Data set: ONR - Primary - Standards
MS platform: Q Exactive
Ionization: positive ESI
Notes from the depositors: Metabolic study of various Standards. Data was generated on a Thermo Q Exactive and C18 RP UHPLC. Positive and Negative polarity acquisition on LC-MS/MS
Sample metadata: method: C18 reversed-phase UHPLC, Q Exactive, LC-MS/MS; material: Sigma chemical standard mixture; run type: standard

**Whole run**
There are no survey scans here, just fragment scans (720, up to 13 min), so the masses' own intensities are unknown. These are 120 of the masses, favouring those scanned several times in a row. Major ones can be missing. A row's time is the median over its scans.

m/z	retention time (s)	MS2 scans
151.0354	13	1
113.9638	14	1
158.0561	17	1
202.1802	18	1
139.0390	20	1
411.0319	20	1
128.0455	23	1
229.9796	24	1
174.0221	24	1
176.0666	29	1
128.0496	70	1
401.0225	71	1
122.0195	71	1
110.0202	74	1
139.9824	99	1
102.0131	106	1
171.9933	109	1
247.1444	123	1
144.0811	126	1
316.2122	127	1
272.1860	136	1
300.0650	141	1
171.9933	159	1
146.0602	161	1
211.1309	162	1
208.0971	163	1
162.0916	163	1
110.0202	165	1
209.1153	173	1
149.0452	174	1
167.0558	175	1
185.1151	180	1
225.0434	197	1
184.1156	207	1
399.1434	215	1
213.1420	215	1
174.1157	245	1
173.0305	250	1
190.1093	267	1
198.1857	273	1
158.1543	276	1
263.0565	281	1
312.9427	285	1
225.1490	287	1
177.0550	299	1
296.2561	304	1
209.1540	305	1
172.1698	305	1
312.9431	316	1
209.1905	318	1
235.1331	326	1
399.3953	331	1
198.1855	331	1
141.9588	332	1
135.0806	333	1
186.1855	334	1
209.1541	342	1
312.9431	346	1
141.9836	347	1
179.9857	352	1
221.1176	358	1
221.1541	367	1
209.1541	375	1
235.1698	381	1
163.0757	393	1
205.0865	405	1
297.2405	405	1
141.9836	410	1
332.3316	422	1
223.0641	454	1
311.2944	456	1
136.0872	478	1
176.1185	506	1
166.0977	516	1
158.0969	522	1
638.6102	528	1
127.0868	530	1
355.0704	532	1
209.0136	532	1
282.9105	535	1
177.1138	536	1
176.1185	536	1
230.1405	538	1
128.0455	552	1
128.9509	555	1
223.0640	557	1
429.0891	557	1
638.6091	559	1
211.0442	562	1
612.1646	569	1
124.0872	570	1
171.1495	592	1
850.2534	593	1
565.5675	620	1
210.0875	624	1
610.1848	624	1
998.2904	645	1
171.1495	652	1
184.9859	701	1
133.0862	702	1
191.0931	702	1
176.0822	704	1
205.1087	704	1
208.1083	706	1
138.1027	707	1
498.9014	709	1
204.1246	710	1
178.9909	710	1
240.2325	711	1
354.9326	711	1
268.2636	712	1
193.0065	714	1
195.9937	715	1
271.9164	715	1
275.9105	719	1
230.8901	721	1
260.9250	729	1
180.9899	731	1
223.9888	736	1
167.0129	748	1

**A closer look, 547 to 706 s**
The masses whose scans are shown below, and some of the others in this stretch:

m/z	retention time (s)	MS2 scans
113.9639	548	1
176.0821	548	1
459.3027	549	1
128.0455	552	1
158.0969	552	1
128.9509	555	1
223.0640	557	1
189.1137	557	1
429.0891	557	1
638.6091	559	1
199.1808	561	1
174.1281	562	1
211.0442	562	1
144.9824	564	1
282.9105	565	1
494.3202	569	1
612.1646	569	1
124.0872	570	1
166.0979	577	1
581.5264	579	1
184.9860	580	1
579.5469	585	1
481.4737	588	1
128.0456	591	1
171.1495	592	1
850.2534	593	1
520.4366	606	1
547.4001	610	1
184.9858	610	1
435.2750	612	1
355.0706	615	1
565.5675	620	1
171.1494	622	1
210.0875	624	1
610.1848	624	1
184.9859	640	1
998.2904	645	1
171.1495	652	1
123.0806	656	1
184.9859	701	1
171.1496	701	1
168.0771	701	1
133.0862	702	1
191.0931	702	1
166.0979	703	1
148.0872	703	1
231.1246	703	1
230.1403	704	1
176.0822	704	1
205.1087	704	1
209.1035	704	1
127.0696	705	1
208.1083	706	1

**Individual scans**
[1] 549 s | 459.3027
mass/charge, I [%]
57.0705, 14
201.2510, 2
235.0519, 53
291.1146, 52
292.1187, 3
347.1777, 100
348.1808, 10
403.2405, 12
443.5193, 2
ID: Ion C28H44O3P+, likely [M+H]+ of C28H43O3P; structure open.
Peak assignments: m/z 57.0705 C4H9+ | m/z 235.0519 C12H12O3P+ | m/z 291.1146 C16H20O3P+ | m/z 347.1777 C20H28O3P+ | m/z 403.2405 C24H36O3P+ loss of C4H8
Candidates for C28H43O3P [M+H]+, with the chance of each: bis(2,4-ditert-butylphenyl) hydrogen phosphite, CC(C)(C)c1ccc(OP(O)Oc2ccc(C(C)(C)C)cc2C(C)(C)C)c(C(C)(C)C)c1, p=0.49 | bis(3,5-ditert-butylphenyl) hydrogen phosphite, CC(C)(C)c1cc(OP(O)Oc2cc(C(C)(C)C)cc(C(C)(C)C)c2)cc(C(C)(C)C)c1, p=0.03 | bis(3,4-ditert-butylphenyl) hydrogen phosphite, CC(C)(C)c1ccc(OP(O)Oc2ccc(C(C)(C)C)c(C(C)(C)C)c2)cc1C(C)(C)C, p=0.03 | other, p=0.45

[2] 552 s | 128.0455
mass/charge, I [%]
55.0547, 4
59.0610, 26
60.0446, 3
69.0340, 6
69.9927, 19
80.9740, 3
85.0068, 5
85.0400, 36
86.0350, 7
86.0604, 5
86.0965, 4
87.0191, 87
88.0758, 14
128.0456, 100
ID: Composition C4H6N3O2+; not identified further.
Peak assignments: m/z 69.9927 C2NO2+ loss of C2H6N2 | m/z 85.0400 C3H5N2O+ loss of HNCO | m/z 87.0191 C2H3N2O2+ loss of C2H3N | m/z 128.0456 C4H6N3O2+ precursor

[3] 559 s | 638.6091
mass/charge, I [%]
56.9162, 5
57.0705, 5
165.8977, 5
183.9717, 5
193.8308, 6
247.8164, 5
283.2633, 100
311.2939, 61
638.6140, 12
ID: Composition C40H80NO4+; not identified further.
Peak assignments: m/z 57.0705 C4H9+ | m/z 283.2633 C18H35O2+ | m/z 311.2939 C20H39O2+ | m/z 638.6140 C40H80NO4+ precursor

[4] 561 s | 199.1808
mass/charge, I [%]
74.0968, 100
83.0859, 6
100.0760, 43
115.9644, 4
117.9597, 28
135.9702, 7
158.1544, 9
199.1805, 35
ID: Ion C11H23N2O+, likely [M+H]+ of C11H22N2O; structure open. Class: Organic carbonic acids and derivatives.
Peak assignments: m/z 74.0968 C4H12N+ | m/z 83.0859 C6H11+ | m/z 100.0760 C5H10NO+ loss of C6H13N | m/z 158.1544 C9H20NO+ loss of C2H3N | m/z 199.1805 C11H23N2O+ precursor
Candidates for C11H22N2O [M+H]+, with the chance of each: 3-cyclohexyl-1,1-diethylurea, CCN(CC)C(=O)NC1CCCCC1, p=0.35 | other, p=0.65

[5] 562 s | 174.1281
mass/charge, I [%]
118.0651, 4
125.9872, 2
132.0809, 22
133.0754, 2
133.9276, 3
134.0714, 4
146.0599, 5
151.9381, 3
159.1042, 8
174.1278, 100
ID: Ion C12H16N+, likely [M+H]+ of C12H15N; structure open.
Peak assignments: m/z 118.0651 C8H8N+ loss of C4H8 | m/z 132.0809 C9H10N+ loss of C3H6 | m/z 159.1042 C11H13N+• | m/z 174.1278 C12H16N+ precursor
Candidates for C12H15N [M+H]+, with the chance of each: 2,2,4-Trimethyl-1,2-dihydroquinoline, CC1=CC(C)(C)Nc2ccccc21, p=0.45 | other, p=0.55

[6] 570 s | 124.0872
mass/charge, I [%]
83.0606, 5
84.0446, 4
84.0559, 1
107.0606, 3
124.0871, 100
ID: Composition C6H10N3+; not identified further.
Peak assignments: m/z 83.0606 C4H7N2+ loss of C2H3N | m/z 84.0559 C3H6N3+ loss of C3H4 | m/z 107.0606 C6H7N2+ loss of NH3 | m/z 124.0871 C6H10N3+ precursor

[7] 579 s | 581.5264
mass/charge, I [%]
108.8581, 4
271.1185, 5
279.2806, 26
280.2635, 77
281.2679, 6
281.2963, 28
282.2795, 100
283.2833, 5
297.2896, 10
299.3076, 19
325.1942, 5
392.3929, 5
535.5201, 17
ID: Ion formula probably C35H69N2O4+.
Peak assignments: m/z 279.2806 C18H35N2+ | m/z 280.2635 C18H34NO+ | m/z 281.2963 C18H37N2+ | m/z 282.2795 C18H36NO+ | m/z 297.2896 C18H37N2O+ | m/z 535.5201 C34H67N2O2+ loss of CH2O2

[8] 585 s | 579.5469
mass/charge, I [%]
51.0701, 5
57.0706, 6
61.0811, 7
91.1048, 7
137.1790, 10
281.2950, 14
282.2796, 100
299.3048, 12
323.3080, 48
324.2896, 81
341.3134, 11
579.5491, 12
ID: Ion C36H71N2O3+, likely [M+H]+ of C36H70N2O3; structure open.
Peak assignments: m/z 57.0706 C4H9+ | m/z 281.2950 C18H37N2+ | m/z 282.2796 C18H36NO+ | m/z 299.3048 C18H39N2O+ | m/z 324.2896 C20H38NO2+ | m/z 579.5491 C36H71N2O3+ precursor
Candidates for C36H70N2O3 [M+H]+, with the chance of each: CCCCCCCCCCCCCCCC(=O)NCCN(C(C)=O)C(=O)CCCCCCCCCCCCCCC (in silico), p=0.22 | other, p=0.78

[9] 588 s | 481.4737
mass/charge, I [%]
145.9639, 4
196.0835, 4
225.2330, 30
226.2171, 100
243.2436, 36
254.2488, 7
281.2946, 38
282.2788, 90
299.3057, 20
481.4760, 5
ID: Ion C30H61N2O2+, likely [M+H]+ of C30H60N2O2; structure open.
Peak assignments: m/z 225.2330 C14H29N2+ | m/z 226.2171 C14H28NO+ | m/z 243.2436 C14H31N2O+ | m/z 254.2488 C16H32NO+ | m/z 281.2946 C18H37N2+ | m/z 282.2788 C18H36NO+ | m/z 299.3057 C18H39N2O+ | m/z 481.4760 C30H61N2O2+ precursor
Candidates for C30H60N2O2 [M+H]+, with the chance of each: CCCCCCCCCCCCCCCC(=O)NCCNC(=O)CCCCCCCCCCC (in silico), p=0.18 | other, p=0.82

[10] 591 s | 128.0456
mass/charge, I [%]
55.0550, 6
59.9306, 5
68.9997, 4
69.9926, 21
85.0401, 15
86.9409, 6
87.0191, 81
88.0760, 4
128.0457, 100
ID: Composition C4H6N3O2+; not identified further.
Peak assignments: m/z 69.9926 C2NO2+ loss of C2H6N2 | m/z 85.0401 C3H5N2O+ loss of HNCO | m/z 87.0191 C2H3N2O2+ loss of C2H3N | m/z 128.0457 C4H6N3O2+ precursor

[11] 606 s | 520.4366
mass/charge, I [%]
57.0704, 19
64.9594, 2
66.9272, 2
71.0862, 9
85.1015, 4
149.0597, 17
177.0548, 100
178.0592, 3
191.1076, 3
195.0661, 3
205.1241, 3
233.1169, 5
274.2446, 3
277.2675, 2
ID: Ion C32H58NO4+, likely [M+NH4]+ of C32H54O4; structure open.
Peak assignments: m/z 57.0704 C4H9+ | m/z 71.0862 C5H11+ | m/z 149.0597 C9H9O2+ | m/z 177.0548 C10H9O3+ | m/z 233.1169 C14H17O3+

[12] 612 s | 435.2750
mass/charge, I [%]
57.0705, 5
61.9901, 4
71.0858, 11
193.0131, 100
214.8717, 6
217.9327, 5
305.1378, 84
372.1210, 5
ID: Ion C25H39O6+, likely [M+H]+ of C25H38O6; structure open.
Peak assignments: m/z 57.0705 C4H9+ | m/z 71.0858 C5H11+ | m/z 193.0131 C9H5O5+ | m/z 305.1378 C17H21O5+
Candidates for C25H38O6 [M+H]+, with the chance of each: 2,5-bis(2-ethylhexoxycarbonyl)benzoic acid, CCCCC(CC)COC(=O)c1ccc(C(=O)OCC(CC)CCCC)c(C(=O)O)c1, p=0.10 | 2,4-Di-(2-ethylhexyl) trimellitate, CCCCC(CC)COC(=O)c1ccc(C(=O)O)c(C(=O)OCC(CC)CCCC)c1, p=0.06 | 3,4-bis(2-ethylhexoxycarbonyl)benzoic acid, CCCCC(CC)COC(=O)c1ccc(C(=O)O)cc1C(=O)OCC(CC)CCCC, p=0.06 | 2,5-bis(octoxycarbonyl)benzoic acid, CCCCCCCCOC(=O)c1ccc(C(=O)OCCCCCCCC)c(C(=O)O)c1, p=0.04 | other, p=0.74

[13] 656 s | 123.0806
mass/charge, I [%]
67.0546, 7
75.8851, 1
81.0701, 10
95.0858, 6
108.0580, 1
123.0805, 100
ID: Ion C8H11O+, likely [M+H]+ of C8H10O; structure open.
Peak assignments: m/z 67.0546 C5H7+ loss of C3H4O | m/z 81.0701 C6H9+ loss of C2H2O | m/z 95.0858 C7H11+ loss of CO | m/z 108.0580 C7H8O+• | m/z 123.0805 C8H11O+ precursor
Candidates for C8H10O [M+H]+, with the chance of each: 3,4-Xylenol, Cc1ccc(O)cc1C, p=0.15 | 2,6-Xylenol, Cc1cccc(C)c1O, p=0.05 | 2,4-dimethylphenol, Cc1ccc(O)c(C)c1, p=0.05 | 2,3-dimethylphenol, Cc1cccc(O)c1C, p=0.05 | 4-Ethylphenol, CCc1ccc(O)cc1, p=0.04 | other, p=0.66

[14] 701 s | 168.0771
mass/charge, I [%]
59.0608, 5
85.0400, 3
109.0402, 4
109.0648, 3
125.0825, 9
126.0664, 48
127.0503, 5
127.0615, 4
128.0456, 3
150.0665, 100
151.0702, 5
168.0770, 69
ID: Composition C7H10N3O2+; not identified further.
Peak assignments: m/z 59.0608 C2H7N2+ | m/z 109.0402 C5H5N2O+ loss of C2H5NO | m/z 126.0664 C5H8N3O+ loss of C2H2O | m/z 127.0503 C5H7N2O2+ loss of C2H3N | m/z 150.0665 C7H8N3O+ loss of H2O | m/z 168.0770 C7H10N3O2+ precursor

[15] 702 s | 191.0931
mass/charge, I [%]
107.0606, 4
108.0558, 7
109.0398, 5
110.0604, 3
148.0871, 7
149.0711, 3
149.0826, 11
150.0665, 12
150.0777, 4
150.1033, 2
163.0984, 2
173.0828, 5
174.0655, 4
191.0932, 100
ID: Composition C9H11N4O+; not identified further.
Peak assignments: m/z 107.0606 C6H7N2+ loss of C3H4N2O | m/z 108.0558 C5H6N3+ loss of C4H5NO | m/z 109.0398 C5H5N2O+ loss of C4H6N2 | m/z 110.0604 C6H8NO+ loss of C3H3N3 | m/z 148.0871 C8H10N3+ loss of HNCO | m/z 149.0711 C8H9N2O+ loss of CH2N2 | m/z 149.0826 C7H9N4+ loss of C2H2O | m/z 150.0665 C7H8N3O+ loss of C2H3N | m/z 163.0984 C8H11N4+ loss of CO | m/z 173.0828 C9H9N4+ loss of H2O | m/z 174.0655 C9H8N3O+ loss of NH3 | m/z 191.0932 C9H11N4O+ precursor

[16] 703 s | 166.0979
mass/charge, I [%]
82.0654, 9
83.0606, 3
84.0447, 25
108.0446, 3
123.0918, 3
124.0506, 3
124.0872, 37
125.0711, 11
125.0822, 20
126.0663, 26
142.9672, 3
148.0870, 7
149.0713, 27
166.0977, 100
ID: Composition C8H12N3O+; not identified further.
Peak assignments: m/z 82.0654 C5H8N+ loss of C3H4N2O | m/z 83.0606 C4H7N2+ loss of C4H5NO | m/z 84.0447 C4H6NO+ loss of C4H6N2 | m/z 108.0446 C6H6NO+ loss of C2H6N2 | m/z 123.0918 C7H11N2+ loss of HNCO | m/z 124.0506 C5H6N3O+ loss of C3H6 | m/z 124.0872 C6H10N3+ loss of C2H2O | m/z 125.0711 C6H9N2O+ loss of C2H3N | m/z 126.0663 C5H8N3O+ loss of C3H4 | m/z 148.0870 C8H10N3+ loss of H2O | m/z 149.0713 C8H9N2O+ loss of NH3 | m/z 166.0977 C8H12N3O+ precursor

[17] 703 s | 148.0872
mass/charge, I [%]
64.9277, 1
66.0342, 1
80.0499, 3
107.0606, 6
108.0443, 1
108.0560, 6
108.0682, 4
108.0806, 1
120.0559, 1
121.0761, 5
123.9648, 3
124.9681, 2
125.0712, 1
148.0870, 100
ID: Composition C8H10N3+; not identified further. May be an in-source fragment.
Peak assignments: m/z 66.0342 C4H4N+ loss of C4H6N2 | m/z 80.0499 C5H6N+ loss of C3H4N2 | m/z 107.0606 C6H7N2+ loss of C2H3N | m/z 108.0560 C5H6N3+ loss of C3H4 | m/z 108.0682 C6H8N2+• | m/z 108.0806 C7H10N+ loss of CN2 | m/z 120.0559 C6H6N3+ loss of C2H4 | m/z 121.0761 C7H9N2+ loss of HCN | m/z 148.0870 C8H10N3+ precursor

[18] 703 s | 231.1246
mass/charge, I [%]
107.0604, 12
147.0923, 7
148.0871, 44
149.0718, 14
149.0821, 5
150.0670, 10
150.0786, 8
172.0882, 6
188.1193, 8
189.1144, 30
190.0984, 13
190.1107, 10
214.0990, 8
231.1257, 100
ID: Ion C12H15N4O+, likely [M+H]+ of C12H14N4O; structure open.
Peak assignments: m/z 107.0604 C6H7N2+ | m/z 147.0923 C9H11N2+ loss of C3H4N2O | m/z 148.0871 C8H10N3+ loss of C4H5NO | m/z 149.0718 C8H9N2O+ loss of C4H6N2 | m/z 149.0821 C7H9N4+ loss of C5H6O | m/z 150.0670 C7H8N3O+ loss of C5H7N | m/z 150.0786 C8H10N2O+• | m/z 188.1193 C11H14N3+ loss of HNCO | m/z 189.1144 C10H13N4+ loss of C2H2O | m/z 190.0984 C10H12N3O+ loss of C2H3N | m/z 190.1107 C11H14N2O+• | m/z 231.1257 C12H15N4O+ precursor

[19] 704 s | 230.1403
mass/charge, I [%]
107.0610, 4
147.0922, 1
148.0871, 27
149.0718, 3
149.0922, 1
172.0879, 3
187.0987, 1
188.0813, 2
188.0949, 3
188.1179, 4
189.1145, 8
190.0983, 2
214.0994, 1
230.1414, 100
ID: Ion C12H16N5+, likely [M+H]+ of C12H15N5; structure open.
Peak assignments: m/z 107.0610 C6H7N2+ | m/z 147.0922 C9H11N2+ loss of C3H5N3 | m/z 148.0871 C8H10N3+ loss of C4H6N2 | m/z 172.0879 C10H10N3+ loss of C2H6N2 | m/z 188.1179 C11H14N3+ loss of CH2N2 | m/z 189.1145 C10H13N4+ loss of C2H3N | m/z 230.1414 C12H16N5+ precursor
Candidates for C12H15N5 [M+H]+, with the chance of each: Cc1cc(Nc2cc(C)nc(C)n2)nc(C)n1, p=0.32 | other, p=0.68

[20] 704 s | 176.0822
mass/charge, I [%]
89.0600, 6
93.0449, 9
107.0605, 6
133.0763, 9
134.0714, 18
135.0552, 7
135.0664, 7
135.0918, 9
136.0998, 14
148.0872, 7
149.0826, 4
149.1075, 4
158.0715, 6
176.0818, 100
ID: Composition C9H10N3O+; not identified further.
Peak assignments: m/z 93.0449 C5H5N2+ loss of C4H5NO | m/z 107.0605 C6H7N2+ loss of C3H3NO | m/z 133.0763 C8H9N2+ loss of HNCO | m/z 134.0714 C7H8N3+ loss of C2H2O | m/z 135.0552 C7H7N2O+ loss of C2H3N | m/z 148.0872 C8H10N3+ loss of CO | m/z 158.0715 C9H8N3+ loss of H2O | m/z 176.0818 C9H10N3O+ precursor

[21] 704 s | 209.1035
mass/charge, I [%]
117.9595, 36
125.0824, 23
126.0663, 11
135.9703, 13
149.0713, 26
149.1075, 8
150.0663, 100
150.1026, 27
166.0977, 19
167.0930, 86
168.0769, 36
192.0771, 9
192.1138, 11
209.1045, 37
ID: Composition C9H13N4O2+; not identified further.
Peak assignments: m/z 125.0824 C5H9N4+ loss of C4H4O2 | m/z 126.0663 C5H8N3O+ loss of C4H5NO | m/z 149.0713 C8H9N2O+ loss of CH4N2O | m/z 150.0663 C7H8N3O+ loss of C2H5NO | m/z 150.1026 C8H12N3+ loss of CHNO2 | m/z 166.0977 C8H12N3O+ loss of HNCO | m/z 167.0930 C7H11N4O+ loss of C2H2O | m/z 168.0769 C7H10N3O2+ loss of C2H3N | m/z 192.0771 C9H10N3O2+ loss of NH3 | m/z 209.1045 C9H13N4O2+ precursor

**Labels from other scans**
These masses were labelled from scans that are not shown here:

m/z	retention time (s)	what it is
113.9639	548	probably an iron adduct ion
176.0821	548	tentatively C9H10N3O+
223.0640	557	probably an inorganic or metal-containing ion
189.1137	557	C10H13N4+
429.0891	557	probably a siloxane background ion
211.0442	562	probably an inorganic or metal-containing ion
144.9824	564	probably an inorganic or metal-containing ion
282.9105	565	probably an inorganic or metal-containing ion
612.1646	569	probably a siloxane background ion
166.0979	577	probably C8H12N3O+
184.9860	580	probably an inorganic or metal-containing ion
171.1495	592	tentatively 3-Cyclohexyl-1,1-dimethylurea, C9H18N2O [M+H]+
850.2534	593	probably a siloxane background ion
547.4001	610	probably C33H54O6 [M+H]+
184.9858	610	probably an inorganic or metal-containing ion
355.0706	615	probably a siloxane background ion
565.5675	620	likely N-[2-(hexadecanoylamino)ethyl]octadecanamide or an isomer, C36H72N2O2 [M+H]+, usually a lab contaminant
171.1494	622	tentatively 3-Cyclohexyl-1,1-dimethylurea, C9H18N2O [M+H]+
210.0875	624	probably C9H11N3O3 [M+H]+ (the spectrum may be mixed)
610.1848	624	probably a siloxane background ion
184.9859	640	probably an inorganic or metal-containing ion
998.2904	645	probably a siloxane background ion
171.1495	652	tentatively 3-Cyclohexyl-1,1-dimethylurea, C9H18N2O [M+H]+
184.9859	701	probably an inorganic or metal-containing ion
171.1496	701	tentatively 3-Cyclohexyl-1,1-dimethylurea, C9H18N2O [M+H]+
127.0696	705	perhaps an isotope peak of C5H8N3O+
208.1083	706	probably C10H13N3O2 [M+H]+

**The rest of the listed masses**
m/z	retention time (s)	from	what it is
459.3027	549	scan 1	probably C28H43O3P [M+H]+
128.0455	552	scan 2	C4H6N3O2+
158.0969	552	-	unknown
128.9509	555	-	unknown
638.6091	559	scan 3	C40H80NO4+
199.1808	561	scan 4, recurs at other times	probably C11H22N2O [M+H]+ (perhaps background, or a peak's tail)
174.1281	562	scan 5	probably C12H15N [M+H]+
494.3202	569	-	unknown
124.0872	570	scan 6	C6H10N3+
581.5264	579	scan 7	tentatively C35H69N2O4+
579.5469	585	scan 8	probably C36H70N2O3 [M+H]+
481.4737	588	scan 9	probably C30H60N2O2 [M+H]+
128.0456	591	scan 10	C4H6N3O2+
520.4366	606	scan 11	probably C32H54O4 [M+NH4]+
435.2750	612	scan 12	probably C25H38O6 [M+H]+
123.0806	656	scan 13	probably C8H10O [M+H]+
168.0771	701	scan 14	C7H10N3O2+
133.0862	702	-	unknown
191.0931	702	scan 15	C9H11N4O+
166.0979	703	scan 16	C8H12N3O+
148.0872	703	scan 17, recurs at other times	C8H10N3+ (perhaps background, or a peak's tail)
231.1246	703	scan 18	probably C12H14N4O [M+H]+
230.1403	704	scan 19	probably C12H15N5 [M+H]+
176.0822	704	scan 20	C9H10N3O+
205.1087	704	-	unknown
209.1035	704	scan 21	C9H13N4O2+